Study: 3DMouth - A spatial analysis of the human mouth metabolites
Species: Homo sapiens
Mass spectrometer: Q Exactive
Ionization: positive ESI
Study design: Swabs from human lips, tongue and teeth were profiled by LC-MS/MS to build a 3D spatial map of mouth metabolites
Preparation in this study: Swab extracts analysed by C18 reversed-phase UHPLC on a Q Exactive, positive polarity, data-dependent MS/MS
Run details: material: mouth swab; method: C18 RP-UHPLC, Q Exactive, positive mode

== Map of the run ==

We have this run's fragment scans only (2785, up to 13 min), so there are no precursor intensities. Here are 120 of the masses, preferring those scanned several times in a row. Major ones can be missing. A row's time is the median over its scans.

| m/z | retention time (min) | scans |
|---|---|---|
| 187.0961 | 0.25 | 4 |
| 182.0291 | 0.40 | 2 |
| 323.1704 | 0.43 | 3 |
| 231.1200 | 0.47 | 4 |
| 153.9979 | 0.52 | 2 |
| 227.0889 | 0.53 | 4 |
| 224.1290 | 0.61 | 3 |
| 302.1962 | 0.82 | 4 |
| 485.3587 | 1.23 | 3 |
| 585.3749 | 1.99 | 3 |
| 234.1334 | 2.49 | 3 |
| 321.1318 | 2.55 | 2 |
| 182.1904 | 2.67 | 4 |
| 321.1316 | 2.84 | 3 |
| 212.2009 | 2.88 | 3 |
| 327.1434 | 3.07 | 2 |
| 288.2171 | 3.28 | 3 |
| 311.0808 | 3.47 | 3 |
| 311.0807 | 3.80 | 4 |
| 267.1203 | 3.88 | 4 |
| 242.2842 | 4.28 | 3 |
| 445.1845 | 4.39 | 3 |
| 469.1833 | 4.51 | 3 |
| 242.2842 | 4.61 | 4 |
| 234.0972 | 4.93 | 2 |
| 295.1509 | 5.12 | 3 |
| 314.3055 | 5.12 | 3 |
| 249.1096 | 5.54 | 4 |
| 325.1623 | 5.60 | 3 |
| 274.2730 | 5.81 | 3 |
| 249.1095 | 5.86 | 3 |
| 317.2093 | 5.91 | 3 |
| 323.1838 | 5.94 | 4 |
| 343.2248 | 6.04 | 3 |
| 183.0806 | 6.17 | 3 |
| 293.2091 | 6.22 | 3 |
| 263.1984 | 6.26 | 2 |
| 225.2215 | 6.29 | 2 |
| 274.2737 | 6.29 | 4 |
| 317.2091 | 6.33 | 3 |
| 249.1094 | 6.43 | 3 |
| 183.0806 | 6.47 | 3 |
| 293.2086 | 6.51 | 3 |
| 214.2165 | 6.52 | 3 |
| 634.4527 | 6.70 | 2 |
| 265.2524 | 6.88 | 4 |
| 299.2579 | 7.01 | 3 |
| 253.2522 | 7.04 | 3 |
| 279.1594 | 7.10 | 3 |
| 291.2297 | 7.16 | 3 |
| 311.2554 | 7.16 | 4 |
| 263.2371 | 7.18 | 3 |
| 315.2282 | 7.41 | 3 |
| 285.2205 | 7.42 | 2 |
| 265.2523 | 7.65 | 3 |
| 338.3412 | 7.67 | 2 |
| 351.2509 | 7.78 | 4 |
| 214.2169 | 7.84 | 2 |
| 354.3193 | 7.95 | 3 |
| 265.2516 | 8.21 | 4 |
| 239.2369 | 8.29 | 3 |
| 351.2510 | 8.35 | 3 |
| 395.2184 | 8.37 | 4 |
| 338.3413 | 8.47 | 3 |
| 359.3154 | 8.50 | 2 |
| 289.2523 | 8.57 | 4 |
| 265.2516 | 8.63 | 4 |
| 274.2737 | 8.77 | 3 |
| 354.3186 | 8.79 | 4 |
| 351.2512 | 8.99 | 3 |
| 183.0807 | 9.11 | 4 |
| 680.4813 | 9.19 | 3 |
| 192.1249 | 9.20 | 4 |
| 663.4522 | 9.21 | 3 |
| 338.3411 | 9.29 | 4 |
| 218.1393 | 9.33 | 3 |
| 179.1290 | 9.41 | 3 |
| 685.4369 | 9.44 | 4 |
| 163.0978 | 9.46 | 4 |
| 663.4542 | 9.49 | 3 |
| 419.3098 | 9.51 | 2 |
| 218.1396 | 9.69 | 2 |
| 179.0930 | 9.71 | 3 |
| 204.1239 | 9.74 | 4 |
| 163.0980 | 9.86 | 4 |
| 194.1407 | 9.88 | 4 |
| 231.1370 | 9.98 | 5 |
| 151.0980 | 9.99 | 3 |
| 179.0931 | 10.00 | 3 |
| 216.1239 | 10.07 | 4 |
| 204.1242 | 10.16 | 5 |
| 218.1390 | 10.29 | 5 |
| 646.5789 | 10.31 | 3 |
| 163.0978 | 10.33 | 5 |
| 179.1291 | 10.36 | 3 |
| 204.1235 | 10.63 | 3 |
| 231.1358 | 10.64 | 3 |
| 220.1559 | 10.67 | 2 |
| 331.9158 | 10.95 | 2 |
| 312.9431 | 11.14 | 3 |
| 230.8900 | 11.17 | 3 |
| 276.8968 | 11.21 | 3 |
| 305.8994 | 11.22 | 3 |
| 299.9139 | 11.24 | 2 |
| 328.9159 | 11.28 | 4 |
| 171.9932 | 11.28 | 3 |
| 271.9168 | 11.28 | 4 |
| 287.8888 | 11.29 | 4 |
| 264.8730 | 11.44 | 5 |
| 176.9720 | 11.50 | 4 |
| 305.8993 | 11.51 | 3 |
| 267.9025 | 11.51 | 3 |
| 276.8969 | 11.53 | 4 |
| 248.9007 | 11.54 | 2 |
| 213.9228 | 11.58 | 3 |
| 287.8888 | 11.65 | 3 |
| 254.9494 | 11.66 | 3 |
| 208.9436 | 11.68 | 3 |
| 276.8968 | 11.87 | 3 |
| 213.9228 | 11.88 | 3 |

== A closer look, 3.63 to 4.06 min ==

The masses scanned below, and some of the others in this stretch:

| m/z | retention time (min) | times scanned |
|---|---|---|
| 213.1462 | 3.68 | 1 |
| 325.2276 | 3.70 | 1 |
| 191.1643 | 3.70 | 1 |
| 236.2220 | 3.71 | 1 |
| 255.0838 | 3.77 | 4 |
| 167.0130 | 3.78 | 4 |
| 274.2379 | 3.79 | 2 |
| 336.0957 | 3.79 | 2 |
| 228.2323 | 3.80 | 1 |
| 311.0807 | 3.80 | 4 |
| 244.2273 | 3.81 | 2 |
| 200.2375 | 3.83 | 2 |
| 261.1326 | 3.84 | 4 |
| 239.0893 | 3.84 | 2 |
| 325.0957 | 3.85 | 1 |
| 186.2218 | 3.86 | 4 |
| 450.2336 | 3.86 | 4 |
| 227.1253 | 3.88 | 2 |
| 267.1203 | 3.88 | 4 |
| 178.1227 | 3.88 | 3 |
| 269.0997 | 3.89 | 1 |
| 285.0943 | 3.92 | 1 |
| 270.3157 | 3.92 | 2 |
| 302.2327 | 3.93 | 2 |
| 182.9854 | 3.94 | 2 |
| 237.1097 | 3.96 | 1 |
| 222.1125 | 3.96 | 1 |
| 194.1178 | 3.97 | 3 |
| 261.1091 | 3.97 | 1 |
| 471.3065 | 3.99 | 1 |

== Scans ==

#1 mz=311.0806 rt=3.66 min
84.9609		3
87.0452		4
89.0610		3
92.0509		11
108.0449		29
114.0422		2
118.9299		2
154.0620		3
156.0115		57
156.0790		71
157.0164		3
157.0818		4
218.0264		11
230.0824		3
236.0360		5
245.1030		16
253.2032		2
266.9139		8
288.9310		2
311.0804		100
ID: Putatively Sulfadimethoxine (C12H14N4O4S, [M+H]+): COc1cc(NS(=O)(=O)c2ccc(N)cc2)nc(OC)n1 Ambiguous: Sulfadoxine (COc1ncnc(NS(=O)(=O)c2ccc(N)cc2)c1OC) fits too. Belongs to Benzene and substituted derivatives.
Fragment ions: 92.0509 C6H6N+ | 108.0449 C6H6NO+ | 154.0620 C6H8N3O2+ | 156.0115 C6H6NO2S+ | 245.1030 C12H13N4O2+ | 311.0804 C12H15N4O4S+ (precursor)

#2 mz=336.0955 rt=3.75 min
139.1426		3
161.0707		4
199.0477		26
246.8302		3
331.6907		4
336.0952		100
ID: Ion formula probably C16H15N3NaO4+. Confidence 0.54.
Fragment ions: 161.0707 C9H9N2O+ | 199.0477 C9H8N2NaO2+ | 336.0952 C16H15N3NaO4+ (precursor)

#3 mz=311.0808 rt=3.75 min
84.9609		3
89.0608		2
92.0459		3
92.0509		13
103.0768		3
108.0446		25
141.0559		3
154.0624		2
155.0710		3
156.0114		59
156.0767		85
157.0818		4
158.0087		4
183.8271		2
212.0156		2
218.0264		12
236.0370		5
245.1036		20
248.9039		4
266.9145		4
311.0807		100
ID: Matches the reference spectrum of Sulfadimethoxine. Formula C12H14N4O4S, ion [M+H]+, structure COc1cc(NS(=O)(=O)c2ccc(N)cc2)nc(OC)n1.
Fragment ions: 108.0446 C6H6NO+ | 156.0114 C6H6NO2S+ | 156.0767 C6H10N3O2+ | 245.1036 C12H13N4O2+ | 311.0807 C12H15N4O4S+ (precursor)

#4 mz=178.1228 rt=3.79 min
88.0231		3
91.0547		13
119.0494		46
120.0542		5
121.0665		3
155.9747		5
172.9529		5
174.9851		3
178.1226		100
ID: Ion formula C11H16NO+; adduct and structure open. Confidence 1.00.
Fragment ions: 91.0547 C7H7+ | 119.0494 C8H7O+ | 121.0665 C8H9O+ | 178.1226 C11H16NO+ (precursor)

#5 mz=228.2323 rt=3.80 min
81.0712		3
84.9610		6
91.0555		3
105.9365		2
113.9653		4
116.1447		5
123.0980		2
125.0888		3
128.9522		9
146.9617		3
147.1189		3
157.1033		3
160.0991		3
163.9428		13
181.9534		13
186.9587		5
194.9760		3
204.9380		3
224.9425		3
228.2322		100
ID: Ion formula probably C14H30NO+. This scan alone may not settle the call.

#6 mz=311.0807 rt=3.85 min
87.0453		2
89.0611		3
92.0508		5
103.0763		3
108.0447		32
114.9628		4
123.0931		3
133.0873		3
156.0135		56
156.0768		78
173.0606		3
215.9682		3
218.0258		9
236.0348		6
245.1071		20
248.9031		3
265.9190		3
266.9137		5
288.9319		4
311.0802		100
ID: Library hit: Sulfadimethoxine; C12H14N4O4S; [M+H]+; c1cc(S(=O)(=O)Nc2cc(OC)nc(OC)n2)ccc1N. A positional isomer or stereoisomer could give the same spectrum.
Fragment ions: 108.0447 C6H6NO+ | 156.0768 C6H10N3O2+ | 218.0258 C9H6N4OS+• | 311.0802 C12H15N4O4S+ (precursor)

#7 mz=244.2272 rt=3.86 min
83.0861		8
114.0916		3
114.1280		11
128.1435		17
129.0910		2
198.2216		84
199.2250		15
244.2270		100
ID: Ion C14H30NO2+, likely [M+H]+ of C14H29NO2; structure open. Confidence 0.99.
Fragment ions: 83.0861 C6H11+ | 114.1280 C7H16N+ | 128.1435 C8H18N+ | 198.2216 C13H28N+ | 244.2270 C14H30NO2+ (precursor)

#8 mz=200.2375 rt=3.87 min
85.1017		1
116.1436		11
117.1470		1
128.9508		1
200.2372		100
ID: Ion formula C13H30N+; adduct and structure open. Confidence 1.00. Class: Organonitrogen compounds.
Fragment ions: 85.1017 C6H13+ | 116.1436 C7H18N+ | 200.2372 C13H30N+ (precursor)

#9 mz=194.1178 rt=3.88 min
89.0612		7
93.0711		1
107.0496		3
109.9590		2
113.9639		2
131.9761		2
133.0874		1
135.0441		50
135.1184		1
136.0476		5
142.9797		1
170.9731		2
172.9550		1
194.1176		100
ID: Ion formula C11H16NO2+; adduct and structure open. Confidence 0.99.
Fragment ions: 107.0496 C7H7O+ | 135.0441 C8H7O2+ | 194.1176 C11H16NO2+ (precursor)

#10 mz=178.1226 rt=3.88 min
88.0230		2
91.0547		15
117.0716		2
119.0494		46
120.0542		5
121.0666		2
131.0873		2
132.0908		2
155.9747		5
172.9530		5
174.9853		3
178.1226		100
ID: Ion formula C11H16NO+; adduct and structure open. Confidence 1.00.
Fragment ions: 91.0547 C7H7+ | 117.0716 C9H9+ | 119.0494 C8H7O+ | 131.0873 C10H11+ | 178.1226 C11H16NO+ (precursor)

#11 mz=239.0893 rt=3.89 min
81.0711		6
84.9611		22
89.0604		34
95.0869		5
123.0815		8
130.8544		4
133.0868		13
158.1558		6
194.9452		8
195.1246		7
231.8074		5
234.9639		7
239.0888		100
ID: Tentatively Lactone G (AA-DEG), O=C1CCCCC(=O)OCCOCCO1 (C10H16O5, [M+Na]+). Another ion of the same compound would help confirm this. Confidence 0.58.
Fragment ions: 81.0711 C6H9+ | 89.0604 C4H9O2+ | 95.0869 C7H11+ | 123.0815 C8H11O+ | 133.0868 C6H13O3+ | 239.0888 C10H16NaO5+ (precursor)

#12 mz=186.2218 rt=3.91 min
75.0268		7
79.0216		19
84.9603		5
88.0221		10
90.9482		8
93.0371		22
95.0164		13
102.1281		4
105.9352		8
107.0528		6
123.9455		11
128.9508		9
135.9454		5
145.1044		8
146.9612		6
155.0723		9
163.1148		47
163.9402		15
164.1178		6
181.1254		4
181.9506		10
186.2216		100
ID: Ion formula probably C12H28N+. May be an in-source fragment. Some main peaks are unassigned, so the spectrum may be mixed.

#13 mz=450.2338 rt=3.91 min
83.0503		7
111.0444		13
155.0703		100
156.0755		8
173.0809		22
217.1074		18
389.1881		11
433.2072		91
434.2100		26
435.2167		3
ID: Likely 1,4,7,14,17,20-hexaoxacyclohexacosane-8,13,21,26-tetrone, O=C1CCCCC(=O)OCCOCCOC(=O)CCCCC(=O)OCCOCCO1 (C20H32O10, [M+NH4]+). Confidence 0.74. Class: Carboxylic acids and derivatives.
Fragment ions: 83.0503 C5H7O+ | 111.0444 C6H7O2+ | 155.0703 C8H11O3+ | 173.0809 C8H13O4+ | 217.1074 C10H17O5+ | 433.2072 C20H33O10+
Possible structures for C20H32O10 [M+NH4]+ (probability): 1,4,7,14,17,20-hexaoxacyclohexacosane-8,13,21,26-tetrone, O=C1CCCCC(=O)OCCOCCOC(=O)CCCCC(=O)OCCOCCO1 (74%) | none of these (26%)

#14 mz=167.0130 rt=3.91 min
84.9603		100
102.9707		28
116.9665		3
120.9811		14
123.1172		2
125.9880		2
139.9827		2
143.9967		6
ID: Reads as inorganic or metal-containing ion. Confidence 0.80.

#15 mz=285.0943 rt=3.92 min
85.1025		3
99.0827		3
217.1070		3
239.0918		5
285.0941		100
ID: Ion formula C11H18NaO7+; adduct and structure open. Another ion of the same compound would help confirm this. Confidence 0.91.
Fragment ions: 85.1025 C6H13+ | 239.0918 C10H16NaO5+ | 285.0941 C11H18NaO7+ (precursor)

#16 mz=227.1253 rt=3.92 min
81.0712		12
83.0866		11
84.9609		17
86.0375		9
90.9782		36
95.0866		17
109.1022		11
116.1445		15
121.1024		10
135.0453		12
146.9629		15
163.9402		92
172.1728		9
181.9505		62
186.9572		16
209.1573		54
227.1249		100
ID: Reads as inorganic or metal-containing ion. This scan alone may not settle the call. Confidence 0.76.

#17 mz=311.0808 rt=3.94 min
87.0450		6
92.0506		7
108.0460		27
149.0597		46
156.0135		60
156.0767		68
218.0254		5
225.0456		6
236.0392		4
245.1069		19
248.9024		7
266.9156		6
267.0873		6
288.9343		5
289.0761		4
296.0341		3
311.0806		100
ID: Likely Sulfadimethoxine, COc1cc(NS(=O)(=O)c2ccc(N)cc2)nc(OC)n1 (C12H14N4O4S, [M+H]+). Confidence 0.75. Class: Benzene and substituted derivatives.
Fragment ions: 87.0450 C4H7O2+ | 92.0506 C6H6N+ | 108.0460 C6H6NO+ | 149.0597 C9H9O2+ | 156.0767 C6H10N3O2+ | 218.0254 C6H8N3O4S+ | 225.0456 C8H9N4O2S+ | 236.0392 C11H10NO3S+ | 311.0806 C12H15N4O4S+ (precursor)
Possible structures for C12H14N4O4S [M+H]+ (probability): Sulfadimethoxine, COc1cc(NS(=O)(=O)c2ccc(N)cc2)nc(OC)n1 (75%) | sulphamoprine, COc1cc(OC)nc(NS(=O)(=O)c2ccc(N)cc2)n1 (9%) | Sulfadoxine, COc1ncnc(NS(=O)(=O)c2ccc(N)cc2)c1OC (5%) | none of these (11%)

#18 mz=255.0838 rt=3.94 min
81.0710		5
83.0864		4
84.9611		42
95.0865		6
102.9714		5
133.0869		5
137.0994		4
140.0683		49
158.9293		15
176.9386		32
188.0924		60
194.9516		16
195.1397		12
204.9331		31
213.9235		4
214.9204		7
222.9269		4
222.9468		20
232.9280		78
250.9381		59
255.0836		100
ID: Ion formula probably C10H16NaO6+. Another ion of the same compound would help confirm this. Some main peaks are unassigned, so the spectrum may be mixed.

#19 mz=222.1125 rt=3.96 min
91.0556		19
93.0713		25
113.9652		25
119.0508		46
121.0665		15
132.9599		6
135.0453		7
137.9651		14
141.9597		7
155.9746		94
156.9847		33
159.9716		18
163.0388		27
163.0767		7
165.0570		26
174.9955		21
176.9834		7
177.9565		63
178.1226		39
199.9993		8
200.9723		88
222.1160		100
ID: Losses from the precursor: CO2 to 178.1226, C3H9N to 163.0388, C5H7NO3 to 93.0713. By mass alone: 121.0665 C8H9O+, 93.0713 C7H9+, 91.0556 C7H7+. Often a marker: 91.0556 (benzyl or tropylium); isomers are possible.

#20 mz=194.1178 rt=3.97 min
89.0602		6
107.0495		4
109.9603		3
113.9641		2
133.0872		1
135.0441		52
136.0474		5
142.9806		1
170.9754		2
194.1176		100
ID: Ion formula C11H16NO2+; adduct and structure open. Confidence 0.99.
Fragment ions: 107.0495 C7H7O+ | 135.0441 C8H7O2+ | 194.1176 C11H16NO2+ (precursor)

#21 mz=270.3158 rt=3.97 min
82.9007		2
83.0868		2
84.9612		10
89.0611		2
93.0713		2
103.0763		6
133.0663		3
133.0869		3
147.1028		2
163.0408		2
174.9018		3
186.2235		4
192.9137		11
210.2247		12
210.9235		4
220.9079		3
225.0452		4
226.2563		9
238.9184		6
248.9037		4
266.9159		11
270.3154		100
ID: Ion formula probably C18H40N+. This scan alone may not settle the call.

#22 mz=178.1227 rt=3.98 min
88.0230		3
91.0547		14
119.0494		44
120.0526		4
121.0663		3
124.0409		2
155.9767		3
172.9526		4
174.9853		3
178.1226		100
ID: Ion formula C11H16NO+; adduct and structure open. Confidence 1.00.
Fragment ions: 91.0547 C7H7+ | 119.0494 C8H7O+ | 121.0663 C8H9O+ | 178.1226 C11H16NO+ (precursor)

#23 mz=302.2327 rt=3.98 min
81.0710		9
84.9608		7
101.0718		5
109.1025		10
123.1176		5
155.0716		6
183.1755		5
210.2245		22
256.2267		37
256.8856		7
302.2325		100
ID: Tentatively 2-(undecylamino)pentanedioic acid, CCCCCCCCCCCNC(CCC(=O)O)C(=O)O or a related isomer (C16H31NO4, [M+H]+). Confidence 0.64. Class: Carboxylic acids and derivatives.
Fragment ions: 81.0710 C6H9+ | 109.1025 C8H13+ | 123.1176 C9H15+ | 155.0716 C8H11O3+ | 183.1755 C12H23O+ | 256.2267 C15H30NO2+ | 302.2325 C16H32NO4+ (precursor)
Possible structures for C16H31NO4 [M+H]+ (probability): 2-(undecylamino)pentanedioic acid, CCCCCCCCCCCNC(CCC(=O)O)C(=O)O (19%) | Thr-C12:0, CCCCCCCCCCCC(=O)NC(C(=O)O)C(C)O (5%) | none of these (76%)

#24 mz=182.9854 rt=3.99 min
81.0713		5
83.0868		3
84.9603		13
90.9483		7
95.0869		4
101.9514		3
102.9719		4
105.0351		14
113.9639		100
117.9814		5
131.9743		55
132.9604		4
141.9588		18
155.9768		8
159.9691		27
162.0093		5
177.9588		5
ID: Reads as inorganic or metal-containing ion. Confidence 0.80.

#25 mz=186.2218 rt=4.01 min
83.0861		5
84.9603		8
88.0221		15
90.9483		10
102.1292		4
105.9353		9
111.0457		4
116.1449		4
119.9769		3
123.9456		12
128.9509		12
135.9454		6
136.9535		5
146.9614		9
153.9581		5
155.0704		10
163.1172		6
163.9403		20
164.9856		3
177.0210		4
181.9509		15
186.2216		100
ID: Ion formula probably C12H28N+. May be an in-source fragment.

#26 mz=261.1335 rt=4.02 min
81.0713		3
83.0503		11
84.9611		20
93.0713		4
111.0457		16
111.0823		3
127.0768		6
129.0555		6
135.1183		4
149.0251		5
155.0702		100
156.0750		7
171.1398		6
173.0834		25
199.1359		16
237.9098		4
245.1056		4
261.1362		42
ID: Reads as magnesium adduct ion (MgC12H19N3O2+). Confidence 0.65.

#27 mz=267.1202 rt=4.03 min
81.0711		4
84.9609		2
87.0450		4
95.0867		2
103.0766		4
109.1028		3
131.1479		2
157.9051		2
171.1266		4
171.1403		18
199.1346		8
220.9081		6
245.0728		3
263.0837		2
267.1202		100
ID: By mass alone: 109.1028 C8H13+, 103.0766 C5H11O2+, 95.0867 C7H11+, 87.0450 C4H7O2+, 81.0711 C6H9+.

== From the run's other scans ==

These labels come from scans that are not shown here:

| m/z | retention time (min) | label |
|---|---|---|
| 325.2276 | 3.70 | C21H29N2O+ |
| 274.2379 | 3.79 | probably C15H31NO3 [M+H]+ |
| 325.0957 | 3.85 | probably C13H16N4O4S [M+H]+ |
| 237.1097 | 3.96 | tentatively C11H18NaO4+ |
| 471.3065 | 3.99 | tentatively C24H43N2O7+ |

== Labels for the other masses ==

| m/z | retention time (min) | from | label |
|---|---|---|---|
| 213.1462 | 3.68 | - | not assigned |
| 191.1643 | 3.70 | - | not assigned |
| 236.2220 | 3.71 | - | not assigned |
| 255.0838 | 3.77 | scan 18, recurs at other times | tentatively C10H16NaO6+ (the spectrum may be mixed) (perhaps background, or a peak's tail) |
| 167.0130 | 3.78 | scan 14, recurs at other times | probably an inorganic or metal-containing ion (perhaps background, or a peak's tail) |
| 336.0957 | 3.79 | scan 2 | tentatively C16H15N3NaO4+ |
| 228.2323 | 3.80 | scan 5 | tentatively C14H30NO+ |
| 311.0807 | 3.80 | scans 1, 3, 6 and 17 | putatively Sulfadimethoxine or an isomer, C12H14N4O4S [M+H]+, often an added standard |
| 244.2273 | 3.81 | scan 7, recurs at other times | probably C14H29NO2 [M+H]+ (perhaps background, or a peak's tail) |
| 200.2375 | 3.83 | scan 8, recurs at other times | C13H30N+ (perhaps background, or a peak's tail) |
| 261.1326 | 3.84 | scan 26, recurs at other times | probably a magnesium adduct ion (perhaps background, or a peak's tail) |
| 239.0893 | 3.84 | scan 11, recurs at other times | tentatively Lactone G (AA-DEG), C10H16O5 [M+Na]+, usually a lab contaminant (perhaps background, or a peak's tail) |
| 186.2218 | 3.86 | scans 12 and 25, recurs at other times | tentatively C12H28N+ (the spectrum may be mixed) (perhaps background, or a peak's tail) |
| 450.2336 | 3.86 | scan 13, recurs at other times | likely 1,4,7,14,17,20-hexaoxacyclohexacosane-8,13,21,26-tetrone, C20H32O10 [M+NH4]+, usually a lab contaminant (perhaps background, or a peak's tail) |
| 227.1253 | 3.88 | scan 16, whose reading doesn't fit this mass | not assigned |
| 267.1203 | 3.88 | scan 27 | not assigned |
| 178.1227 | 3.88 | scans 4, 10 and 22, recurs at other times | C11H16NO+ (perhaps background, or a peak's tail) |
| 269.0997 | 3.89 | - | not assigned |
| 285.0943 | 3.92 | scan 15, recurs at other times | probably C11H18NaO7+ (perhaps background, or a peak's tail) |
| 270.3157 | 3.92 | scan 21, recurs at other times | tentatively C18H40N+ (perhaps background, or a peak's tail) |
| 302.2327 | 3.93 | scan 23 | tentatively 2-(undecylamino)pentanedioic acid or an isomer, C16H31NO4 [M+H]+ |
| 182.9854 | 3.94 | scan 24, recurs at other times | probably an inorganic or metal-containing ion (perhaps background, or a peak's tail) |
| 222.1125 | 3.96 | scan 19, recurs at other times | not assigned (perhaps background, or a peak's tail) |
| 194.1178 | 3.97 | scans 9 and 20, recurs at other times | C11H16NO2+ (perhaps background, or a peak's tail) |
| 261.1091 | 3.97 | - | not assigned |